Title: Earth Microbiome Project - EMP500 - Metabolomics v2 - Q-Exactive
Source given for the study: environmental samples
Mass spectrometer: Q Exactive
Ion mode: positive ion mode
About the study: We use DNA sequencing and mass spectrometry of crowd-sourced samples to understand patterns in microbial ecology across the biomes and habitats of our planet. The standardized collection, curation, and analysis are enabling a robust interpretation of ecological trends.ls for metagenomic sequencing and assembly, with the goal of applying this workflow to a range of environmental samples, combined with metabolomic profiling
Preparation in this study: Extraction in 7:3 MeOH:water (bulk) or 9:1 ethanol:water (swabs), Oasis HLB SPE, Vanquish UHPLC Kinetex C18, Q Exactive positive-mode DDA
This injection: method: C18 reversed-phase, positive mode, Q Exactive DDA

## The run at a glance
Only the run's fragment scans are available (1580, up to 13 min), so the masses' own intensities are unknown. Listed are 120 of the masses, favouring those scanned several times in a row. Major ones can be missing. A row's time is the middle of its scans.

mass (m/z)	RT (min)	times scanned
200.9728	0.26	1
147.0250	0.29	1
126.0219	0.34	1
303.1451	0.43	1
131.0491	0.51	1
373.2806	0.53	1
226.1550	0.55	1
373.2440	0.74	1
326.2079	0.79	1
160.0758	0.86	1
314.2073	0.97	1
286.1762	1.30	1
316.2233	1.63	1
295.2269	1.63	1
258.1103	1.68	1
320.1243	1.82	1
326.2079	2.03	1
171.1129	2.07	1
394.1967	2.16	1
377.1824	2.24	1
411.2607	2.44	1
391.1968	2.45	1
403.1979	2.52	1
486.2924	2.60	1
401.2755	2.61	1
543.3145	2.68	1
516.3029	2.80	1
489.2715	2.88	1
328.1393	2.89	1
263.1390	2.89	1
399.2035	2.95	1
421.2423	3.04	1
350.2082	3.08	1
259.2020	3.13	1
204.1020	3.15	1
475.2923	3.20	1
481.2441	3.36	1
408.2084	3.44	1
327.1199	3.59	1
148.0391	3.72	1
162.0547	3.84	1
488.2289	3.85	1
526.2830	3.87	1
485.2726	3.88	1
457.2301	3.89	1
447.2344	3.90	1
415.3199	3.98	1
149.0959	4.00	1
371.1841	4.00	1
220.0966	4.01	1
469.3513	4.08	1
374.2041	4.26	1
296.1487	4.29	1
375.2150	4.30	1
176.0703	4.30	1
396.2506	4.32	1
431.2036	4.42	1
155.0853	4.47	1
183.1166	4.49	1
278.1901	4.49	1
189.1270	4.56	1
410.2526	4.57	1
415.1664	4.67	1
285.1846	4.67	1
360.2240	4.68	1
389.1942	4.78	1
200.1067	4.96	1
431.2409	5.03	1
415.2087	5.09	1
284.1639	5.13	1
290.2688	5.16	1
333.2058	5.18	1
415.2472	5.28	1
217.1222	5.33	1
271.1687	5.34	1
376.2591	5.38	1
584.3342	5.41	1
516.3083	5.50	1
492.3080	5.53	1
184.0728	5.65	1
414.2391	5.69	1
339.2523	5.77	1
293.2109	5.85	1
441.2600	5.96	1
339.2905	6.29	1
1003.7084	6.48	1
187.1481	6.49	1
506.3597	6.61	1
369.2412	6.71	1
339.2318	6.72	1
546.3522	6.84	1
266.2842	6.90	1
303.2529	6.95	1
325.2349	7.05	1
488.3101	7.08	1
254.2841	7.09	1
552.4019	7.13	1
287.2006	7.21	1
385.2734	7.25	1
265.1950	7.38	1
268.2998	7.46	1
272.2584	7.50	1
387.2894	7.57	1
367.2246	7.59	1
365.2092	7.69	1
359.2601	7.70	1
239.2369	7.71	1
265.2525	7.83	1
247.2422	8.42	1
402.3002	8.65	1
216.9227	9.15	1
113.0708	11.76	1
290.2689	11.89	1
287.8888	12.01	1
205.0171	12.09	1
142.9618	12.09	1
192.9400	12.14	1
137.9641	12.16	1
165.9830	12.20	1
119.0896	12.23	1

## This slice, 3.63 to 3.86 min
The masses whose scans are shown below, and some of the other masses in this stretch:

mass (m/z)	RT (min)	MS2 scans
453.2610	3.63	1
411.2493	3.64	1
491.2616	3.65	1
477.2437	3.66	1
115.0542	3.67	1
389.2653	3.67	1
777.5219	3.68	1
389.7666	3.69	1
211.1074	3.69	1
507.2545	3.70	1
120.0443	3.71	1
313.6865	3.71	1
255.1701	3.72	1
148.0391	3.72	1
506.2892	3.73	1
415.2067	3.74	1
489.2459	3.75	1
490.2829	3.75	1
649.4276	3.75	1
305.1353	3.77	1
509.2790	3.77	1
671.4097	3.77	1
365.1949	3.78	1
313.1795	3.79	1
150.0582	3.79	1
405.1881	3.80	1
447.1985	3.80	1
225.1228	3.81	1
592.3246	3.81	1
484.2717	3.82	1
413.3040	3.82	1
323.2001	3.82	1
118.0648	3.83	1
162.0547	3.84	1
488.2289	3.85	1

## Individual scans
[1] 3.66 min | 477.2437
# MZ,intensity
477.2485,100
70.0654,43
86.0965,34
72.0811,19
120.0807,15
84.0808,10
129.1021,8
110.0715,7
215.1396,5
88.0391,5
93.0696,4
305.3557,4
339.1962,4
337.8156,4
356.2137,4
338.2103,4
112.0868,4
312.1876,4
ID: Low-mass fragments fit 129.1021 C6H13N2O+, 120.0807 C8H10N+, 112.0868 C5H10N3+, 110.0715 C5H8N3+, 93.0696 C7H9+, 88.0391 C3H6NO2+, 86.0965 C5H12N+, 84.0808 C5H10N+, 72.0811 C4H10N+, 70.0654 C4H8N+. Possible markers: 120.0807 (phenylalanine immonium), 110.0715 (histidine immonium), 86.0965 (leucine or isoleucine immonium). Formula: undetermined. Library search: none.

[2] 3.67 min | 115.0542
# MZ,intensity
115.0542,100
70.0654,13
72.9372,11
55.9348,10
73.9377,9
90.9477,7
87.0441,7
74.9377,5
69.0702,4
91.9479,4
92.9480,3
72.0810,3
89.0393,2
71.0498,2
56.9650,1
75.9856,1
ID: Likely inorganic or metal-containing ion. This scan alone may not settle the call. Confidence 0.78.

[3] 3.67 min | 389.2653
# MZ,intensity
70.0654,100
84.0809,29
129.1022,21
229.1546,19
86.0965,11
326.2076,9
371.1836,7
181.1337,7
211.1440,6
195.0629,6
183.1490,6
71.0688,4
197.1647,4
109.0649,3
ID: Low-mass fragments fit 129.1022 C6H13N2O+, 86.0965 C5H12N+, 84.0809 C5H10N+, 70.0654 C4H8N+. Possible markers: 84.0809 (lysine or pipecolate immonium), 70.0654 (proline immonium). Ranked ion formulas (unconfirmed): C19H37N2O6+ 0.19. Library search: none.

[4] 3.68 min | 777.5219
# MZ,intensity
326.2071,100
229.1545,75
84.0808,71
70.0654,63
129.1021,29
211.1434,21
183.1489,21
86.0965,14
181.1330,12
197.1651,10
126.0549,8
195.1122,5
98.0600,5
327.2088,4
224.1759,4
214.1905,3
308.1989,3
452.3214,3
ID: Low-mass fragments fit 129.1021 C6H13N2O+, 126.0549 C6H8NO2+, 86.0965 C5H12N+, 84.0808 C5H10N+, 70.0654 C4H8N+. Possible markers: 84.0808 (lysine or pipecolate immonium), 70.0654 (proline immonium). Formula: undetermined. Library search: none.

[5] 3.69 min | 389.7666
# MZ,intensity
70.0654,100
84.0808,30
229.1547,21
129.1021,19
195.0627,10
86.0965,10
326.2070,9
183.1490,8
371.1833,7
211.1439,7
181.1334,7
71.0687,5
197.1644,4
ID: Low-mass fragments fit 129.1021 C6H13N2O+, 86.0965 C5H12N+, 84.0808 C5H10N+, 70.0654 C4H8N+. Possible markers: 84.0808 (lysine or pipecolate immonium), 70.0654 (proline immonium). Formula: undetermined. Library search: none.

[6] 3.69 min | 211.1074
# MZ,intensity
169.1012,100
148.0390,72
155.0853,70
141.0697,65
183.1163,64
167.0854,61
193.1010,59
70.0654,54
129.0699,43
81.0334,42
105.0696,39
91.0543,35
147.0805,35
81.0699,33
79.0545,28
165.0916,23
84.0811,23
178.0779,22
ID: Low-mass fragments fit 129.0699 C10H9+, 105.0696 C8H9+, 91.0543 C7H7+, 84.0811 C5H10N+, 81.0699 C6H9+, 81.0334 C5H5O+, 79.0545 C6H7+, 70.0654 C4H8N+. Possible markers: 91.0543 (benzyl or tropylium), 84.0811 (lysine or pipecolate immonium), 70.0654 (proline immonium). Formula: undetermined. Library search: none.

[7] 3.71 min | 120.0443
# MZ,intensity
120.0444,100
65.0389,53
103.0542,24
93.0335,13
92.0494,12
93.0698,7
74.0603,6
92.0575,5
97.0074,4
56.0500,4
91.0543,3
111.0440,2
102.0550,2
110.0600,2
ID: Ion formula C7H6NO+; adduct and structure open. Confidence 0.95.
Fragment ions: 120.0444 C7H6NO+ (precursor) | 93.0335 C6H5O+ (loss of HCN) | 92.0494 C6H6N+ (loss of CO) | 65.0389 C5H5+ (loss of C2HNO)
Possible structures for C7H7NO2 [M+H-H2O]+ (probability): 2-Aminobenzoic acid, Nc1ccccc1C(=O)O 0.12 | 4-aminobenzoic acid, Nc1ccc(C(=O)O)cc1 0.06 | other 0.82

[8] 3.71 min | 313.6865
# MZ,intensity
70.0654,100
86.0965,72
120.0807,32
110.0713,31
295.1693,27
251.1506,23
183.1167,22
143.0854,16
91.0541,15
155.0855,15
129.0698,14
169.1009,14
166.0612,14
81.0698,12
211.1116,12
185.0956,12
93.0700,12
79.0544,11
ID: Low-mass fragments fit 110.0713 C5H8N3+, 93.0700 C7H9+, 91.0541 C7H7+, 86.0965 C5H12N+, 81.0698 C6H9+, 79.0544 C6H7+, 70.0654 C4H8N+. Possible markers: 110.0713 (histidine immonium), 91.0541 (benzyl or tropylium), 86.0965 (leucine or isoleucine immonium). Formula: undetermined. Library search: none.

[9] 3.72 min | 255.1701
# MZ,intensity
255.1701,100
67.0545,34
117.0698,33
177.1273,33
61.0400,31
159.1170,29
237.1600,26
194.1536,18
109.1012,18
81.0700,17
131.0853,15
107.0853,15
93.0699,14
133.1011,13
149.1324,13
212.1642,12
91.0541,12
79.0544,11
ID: Best ion formula, uncertain: C13H23N2O3+. Confidence 0.70.
Fragment ions: 255.1701 C13H23N2O3+ (precursor) | 237.1600 C13H21N2O2+ (loss of H2O) | 212.1642 C12H22NO2+ (loss of HNCO) | 194.1536 C12H20NO+ (loss of CH3NO2) | 177.1273 C12H17O+ (loss of CH6N2O2) | 159.1170 C12H15+ | 149.1324 C11H17+ (loss of C2H6N2O3) | 133.1011 C10H13+ (loss of C3H10N2O3) | 131.0853 C10H11+ | 117.0698 C9H9+ | 109.1012 C8H13+ (loss of C5H10N2O3) | 107.0853 C8H11+ (loss of C5H12N2O3) | 93.0699 C7H9+ (loss of C6H14N2O3) | 91.0541 C7H7+ (loss of C6H16N2O3) | 81.0700 C6H9+ (loss of C7H14N2O3) | 79.0544 C6H7+ (loss of C7H16N2O3) | 67.0545 C5H7+ (loss of C8H16N2O3)

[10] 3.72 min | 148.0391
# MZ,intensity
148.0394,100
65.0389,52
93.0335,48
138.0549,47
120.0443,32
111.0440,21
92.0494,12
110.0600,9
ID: Ion formula C8H6NO2+; adduct and structure open. Confidence 1.00.
Fragment ions: 148.0394 C8H6NO2+ (precursor) | 120.0443 C7H6NO+ (loss of CO) | 93.0335 C6H5O+ (loss of C2HNO) | 92.0494 C6H6N+ (loss of C2O2) | 65.0389 C5H5+ (loss of C3HNO2)

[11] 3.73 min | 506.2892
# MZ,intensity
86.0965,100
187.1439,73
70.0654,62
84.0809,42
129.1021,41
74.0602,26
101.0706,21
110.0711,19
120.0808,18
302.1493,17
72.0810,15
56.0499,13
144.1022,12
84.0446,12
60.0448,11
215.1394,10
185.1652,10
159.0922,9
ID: Best ion formula, uncertain: C25H45ClNO7+. This spectrum alone may not be enough to confirm it. Confidence 0.63.

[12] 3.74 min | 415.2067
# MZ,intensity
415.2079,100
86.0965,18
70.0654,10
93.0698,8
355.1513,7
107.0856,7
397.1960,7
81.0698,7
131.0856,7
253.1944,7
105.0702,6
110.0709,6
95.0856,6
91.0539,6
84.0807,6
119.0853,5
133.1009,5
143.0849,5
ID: Neutral losses: H2O to 397.1960. Low-mass fragments fit 143.0849 C11H11+, 133.1009 C10H13+, 131.0856 C10H11+, 119.0853 C9H11+, 110.0709 C5H8N3+, 107.0856 C8H11+, 105.0702 C8H9+, 95.0856 C7H11+, 93.0698 C7H9+, 91.0539 C7H7+, 86.0965 C5H12N+, 84.0807 C5H10N+, 81.0698 C6H9+, 70.0654 C4H8N+. Possible markers: 110.0709 (histidine immonium), 91.0539 (benzyl or tropylium), 86.0965 (leucine or isoleucine immonium). Formula: undetermined. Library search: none.

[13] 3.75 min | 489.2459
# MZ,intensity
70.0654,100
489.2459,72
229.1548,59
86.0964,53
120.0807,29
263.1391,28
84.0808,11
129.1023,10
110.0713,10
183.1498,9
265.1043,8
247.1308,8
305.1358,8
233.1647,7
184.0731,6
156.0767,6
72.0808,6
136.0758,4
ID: Low-mass fragments fit 156.0767 C6H10N3O2+, 129.1023 C6H13N2O+, 120.0807 C8H10N+, 110.0713 C5H8N3+, 86.0964 C5H12N+, 84.0808 C5H10N+, 72.0808 C4H10N+, 70.0654 C4H8N+. Possible markers: 120.0807 (phenylalanine immonium), 70.0654 (proline immonium). Ranked ion formulas (unconfirmed): C23H33N6O6+ 0.23. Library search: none.

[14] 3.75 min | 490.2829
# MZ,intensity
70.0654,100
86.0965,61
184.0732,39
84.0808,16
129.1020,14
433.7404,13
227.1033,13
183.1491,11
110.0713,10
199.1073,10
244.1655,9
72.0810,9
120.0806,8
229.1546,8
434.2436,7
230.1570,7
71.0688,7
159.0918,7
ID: Low-mass fragments fit 159.0918 C10H11N2+, 129.1020 C6H13N2O+, 120.0806 C8H10N+, 110.0713 C5H8N3+, 86.0965 C5H12N+, 84.0808 C5H10N+, 72.0810 C4H10N+, 70.0654 C4H8N+. Possible markers: 84.0808 (lysine or pipecolate immonium), 70.0654 (proline immonium). Formula: undetermined. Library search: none.

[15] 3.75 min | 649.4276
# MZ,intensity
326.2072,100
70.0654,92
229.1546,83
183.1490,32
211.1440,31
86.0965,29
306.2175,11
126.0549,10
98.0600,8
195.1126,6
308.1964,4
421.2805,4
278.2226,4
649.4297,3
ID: Low-mass fragments fit 126.0549 C6H8NO2+, 98.0600 C5H8NO+, 86.0965 C5H12N+, 70.0654 C4H8N+. Possible markers: 70.0654 (proline immonium). Formula: undetermined. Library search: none.

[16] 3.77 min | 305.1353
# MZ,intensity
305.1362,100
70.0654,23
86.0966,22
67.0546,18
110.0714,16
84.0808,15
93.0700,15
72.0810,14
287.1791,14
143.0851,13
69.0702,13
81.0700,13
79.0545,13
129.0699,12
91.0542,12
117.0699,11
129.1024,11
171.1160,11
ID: Neutral losses: C6H8O6 to 129.1024. Low-mass fragments fit 143.0851 C11H11+, 129.1024 C6H13N2O+, 129.0699 C10H9+, 117.0699 C9H9+, 110.0714 C5H8N3+, 93.0700 C7H9+, 91.0542 C7H7+, 86.0966 C5H12N+, 84.0808 C5H10N+, 81.0700 C6H9+, 79.0545 C6H7+, 72.0810 C4H10N+, 70.0654 C4H8N+, 69.0702 C5H9+, 67.0546 C5H7+. Possible markers: 110.0714 (histidine immonium), 91.0542 (benzyl or tropylium), 86.0966 (leucine or isoleucine immonium). Ranked ion formulas (unconfirmed): C13H17N6O3+ 0.15. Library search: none.

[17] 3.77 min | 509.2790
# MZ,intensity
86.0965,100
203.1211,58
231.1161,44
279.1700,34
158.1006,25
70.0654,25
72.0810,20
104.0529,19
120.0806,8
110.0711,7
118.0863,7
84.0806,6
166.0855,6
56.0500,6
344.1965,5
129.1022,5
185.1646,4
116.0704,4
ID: C25H41N4O5S+; most likely C25H40N4O5S as [M+H]+. No structure assigned. Confidence 0.77.
Fragment ions: 344.1965 C19H26N3O3+ (loss of C6H15NO2S) | 279.1700 C15H23N2O3+ | 203.1211 C9H19N2OS+ | 185.1646 C10H21N2O+ | 166.0855 C9H12NO2+ | 158.1006 C8H16NS+ | 129.1022 C6H13N2O+ | 120.0806 C8H10N+ | 118.0863 C5H12NO2+ | 116.0704 C5H10NO2+ | 110.0711 C5H8N3+ | 104.0529 C4H10NS+ | 86.0965 C5H12N+ | 84.0806 C5H10N+ | 72.0810 C4H10N+ | 70.0654 C4H8N+ | 56.0500 C3H6N+
Possible structures for C25H40N4O5S [M+H]+ (probability): CCC(C)C(NC(=O)C(NC(=O)C(N)CCSC)C(C)C)C(=O)NC(Cc1ccccc1)C(=O)O (in silico) 0.04 | CSCCC(N)C(=O)NC(C(=O)NC(CC(C)C)C(=O)NC(Cc1ccccc1)C(=O)O)C(C)C (in silico) 0.04 | CCC(C)C(NC(=O)C(CCSC)NC(=O)C(N)C(C)C)C(=O)NC(Cc1ccccc1)C(=O)O (in silico) 0.03 | other 0.89

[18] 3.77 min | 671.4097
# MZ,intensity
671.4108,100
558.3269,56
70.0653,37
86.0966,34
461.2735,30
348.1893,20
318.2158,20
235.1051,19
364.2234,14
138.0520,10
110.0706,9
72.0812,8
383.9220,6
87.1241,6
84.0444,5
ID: Best ion formula, uncertain: C33H56N6NaO7+. Confidence 0.54.
Fragment ions: 671.4108 C33H56N6NaO7+ (precursor) | 461.2735 C22H38N4NaO5+ | 348.1893 C16H27N3NaO4+ | 318.2158 C16H29N3NaO2+ | 235.1051 C10H16N2NaO3+ | 138.0520 C5H9NNaO2+ | 110.0706 C5H8N3+ | 86.0966 C5H12N+ | 84.0444 C4H6NO+ | 72.0812 C4H10N+ | 70.0653 C4H8N+

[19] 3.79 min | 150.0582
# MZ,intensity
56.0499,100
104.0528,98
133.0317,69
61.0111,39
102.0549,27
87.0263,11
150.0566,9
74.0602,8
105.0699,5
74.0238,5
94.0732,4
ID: Putatively Methionine (C5H11NO2S, [M+H]+): CSCCC(N)C(=O)O. Compound class: Organic acids and derivatives > Carboxylic acids and derivatives.
Fragment ions: 150.0566 C5H12NO2S+ (precursor) | 133.0317 C5H9O2S+ (loss of NH3) | 104.0528 C4H10NS+ (loss of CH2O2) | 102.0549 C4H8NO2+ (loss of CH4S) | 87.0263 C4H7S+ (loss of CH5NO2) | 74.0602 C3H8NO+ (loss of C2H4OS) | 74.0238 C2H4NO2+ (loss of C3H8S) | 61.0111 C2H5S+ (loss of C3H7NO2) | 56.0499 C3H6N+ (loss of C2H6O2S)

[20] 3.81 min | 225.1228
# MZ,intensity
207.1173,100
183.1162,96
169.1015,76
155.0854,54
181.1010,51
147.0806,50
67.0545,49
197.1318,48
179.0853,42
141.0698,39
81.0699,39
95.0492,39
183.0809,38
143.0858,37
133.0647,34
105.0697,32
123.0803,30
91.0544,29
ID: Low-mass fragments fit 123.0803 C8H11O+, 105.0697 C8H9+, 95.0492 C6H7O+, 91.0544 C7H7+, 81.0699 C6H9+, 67.0545 C5H7+. Possible markers: 91.0544 (benzyl or tropylium). Formula: undetermined. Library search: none.

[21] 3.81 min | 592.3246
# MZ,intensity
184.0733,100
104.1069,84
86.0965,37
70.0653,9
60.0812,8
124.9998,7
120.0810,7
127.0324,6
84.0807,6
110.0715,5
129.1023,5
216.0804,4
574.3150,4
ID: [M+H]+ of C28H50NO10P; a weak lead is 2-(prostaglandin H2)-glycero-3-phosphocholine, CCCCCC(O)C=CC1C2CC(OO2)C1CC=CCCCC(=O)OC(CO)COP(=O)([O-])OCC[N+](C)(C)C or something close to it. Confidence 0.51. Class: Fatty Acyls.
Fragment ions: 184.0733 C5H15NO4P+ | 124.9998 C2H6O4P+ | 120.0810 C8H10N+ | 104.1069 C5H14NO+ | 86.0965 C5H12N+ | 84.0807 C5H10N+ | 70.0653 C4H8N+ | 60.0812 C3H10N+
Possible structures for C28H50NO10P [M+H]+ (probability): 2-(prostaglandin H2)-glycero-3-phosphocholine, CCCCCC(O)C=CC1C2CC(OO2)C1CC=CCCCC(=O)OC(CO)COP(=O)([O-])OCC[N+](C)(C)C 0.16 | 2-(prostaglandin E2)-glycero-3-phosphocholine, CCCCCC(O)C=CC1C(O)CC(=O)C1CC=CCCCC(=O)OC(CO)COP(=O)([O-])OCC[N+](C)(C)C 0.12 | other 0.72

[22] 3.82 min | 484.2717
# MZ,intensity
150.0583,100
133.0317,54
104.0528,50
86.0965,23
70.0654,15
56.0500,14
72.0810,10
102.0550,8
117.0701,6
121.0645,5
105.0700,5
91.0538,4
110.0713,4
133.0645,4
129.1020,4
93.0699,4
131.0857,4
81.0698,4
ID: Low-mass fragments fit 121.0645 C8H9O+, 117.0701 C9H9+, 102.0550 C4H8NO2+, 86.0965 C5H12N+, 72.0810 C4H10N+, 70.0654 C4H8N+, 56.0500 C3H6N+. Possible markers: 86.0965 (leucine or isoleucine immonium). Ranked ion formulas (unconfirmed): C25H42NO6S+ 0.34. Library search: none. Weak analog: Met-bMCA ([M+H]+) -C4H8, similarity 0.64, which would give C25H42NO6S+.

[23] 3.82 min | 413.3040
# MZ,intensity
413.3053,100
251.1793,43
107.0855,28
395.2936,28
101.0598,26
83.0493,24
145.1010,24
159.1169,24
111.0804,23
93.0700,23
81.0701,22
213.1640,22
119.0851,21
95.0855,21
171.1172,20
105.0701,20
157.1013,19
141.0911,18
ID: Neutral losses: H2O to 395.2936. Low-mass fragments fit 171.1172 C13H15+, 159.1169 C12H15+, 157.1013 C12H13+, 145.1010 C11H13+, 141.0911 C8H13O2+, 119.0851 C9H11+, 111.0804 C7H11O+, 107.0855 C8H11+, 105.0701 C8H9+, 101.0598 C5H9O2+, 95.0855 C7H11+, 93.0700 C7H9+, 83.0493 C5H7O+, 81.0701 C6H9+. Formula: undetermined. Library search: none.

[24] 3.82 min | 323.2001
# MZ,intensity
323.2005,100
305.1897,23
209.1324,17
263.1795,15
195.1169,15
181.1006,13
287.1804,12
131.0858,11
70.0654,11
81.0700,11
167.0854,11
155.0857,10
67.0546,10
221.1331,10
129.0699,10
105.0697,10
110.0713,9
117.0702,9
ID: Neutral losses: H2O to 305.1897, C2H4O2 to 263.1795. Low-mass fragments fit 155.0857 C12H11+, 131.0858 C10H11+, 129.0699 C10H9+, 117.0702 C9H9+, 110.0713 C5H8N3+, 105.0697 C8H9+, 81.0700 C6H9+, 70.0654 C4H8N+, 67.0546 C5H7+. Possible markers: 110.0713 (histidine immonium), 70.0654 (proline immonium). Formula: undetermined. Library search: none.

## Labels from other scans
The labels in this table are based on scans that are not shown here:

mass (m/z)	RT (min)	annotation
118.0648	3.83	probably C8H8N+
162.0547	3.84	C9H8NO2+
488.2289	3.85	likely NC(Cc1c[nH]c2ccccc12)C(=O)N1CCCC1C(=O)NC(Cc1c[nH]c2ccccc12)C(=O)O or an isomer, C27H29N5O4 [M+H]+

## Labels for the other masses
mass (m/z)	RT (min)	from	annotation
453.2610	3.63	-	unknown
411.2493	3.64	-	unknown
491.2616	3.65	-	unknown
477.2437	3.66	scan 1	unknown
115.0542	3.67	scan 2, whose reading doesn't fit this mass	unknown
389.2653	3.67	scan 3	unknown
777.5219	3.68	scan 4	unknown
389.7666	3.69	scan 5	unknown
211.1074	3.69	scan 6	unknown
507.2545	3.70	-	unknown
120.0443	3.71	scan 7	C7H6NO+
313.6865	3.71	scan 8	unknown
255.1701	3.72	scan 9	tentatively C13H23N2O3+
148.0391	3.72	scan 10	C8H6NO2+
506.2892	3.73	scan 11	tentatively C25H45ClNO7+
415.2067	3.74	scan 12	unknown
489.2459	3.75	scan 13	unknown
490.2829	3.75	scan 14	unknown
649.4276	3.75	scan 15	unknown
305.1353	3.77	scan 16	unknown
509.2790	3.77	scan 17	probably C25H40N4O5S [M+H]+
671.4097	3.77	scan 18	tentatively C33H56N6NaO7+
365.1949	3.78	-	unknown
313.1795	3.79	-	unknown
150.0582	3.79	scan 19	putatively Methionine, C5H11NO2S [M+H]+
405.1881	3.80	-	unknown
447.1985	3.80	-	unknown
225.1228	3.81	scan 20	unknown
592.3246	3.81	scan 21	tentatively 2-(prostaglandin H2)-glycero-3-phosphocholine or an isomer, C28H50NO10P [M+H]+
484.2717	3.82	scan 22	unknown
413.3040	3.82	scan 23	unknown
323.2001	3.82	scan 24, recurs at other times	unknown (perhaps background, or a peak's tail)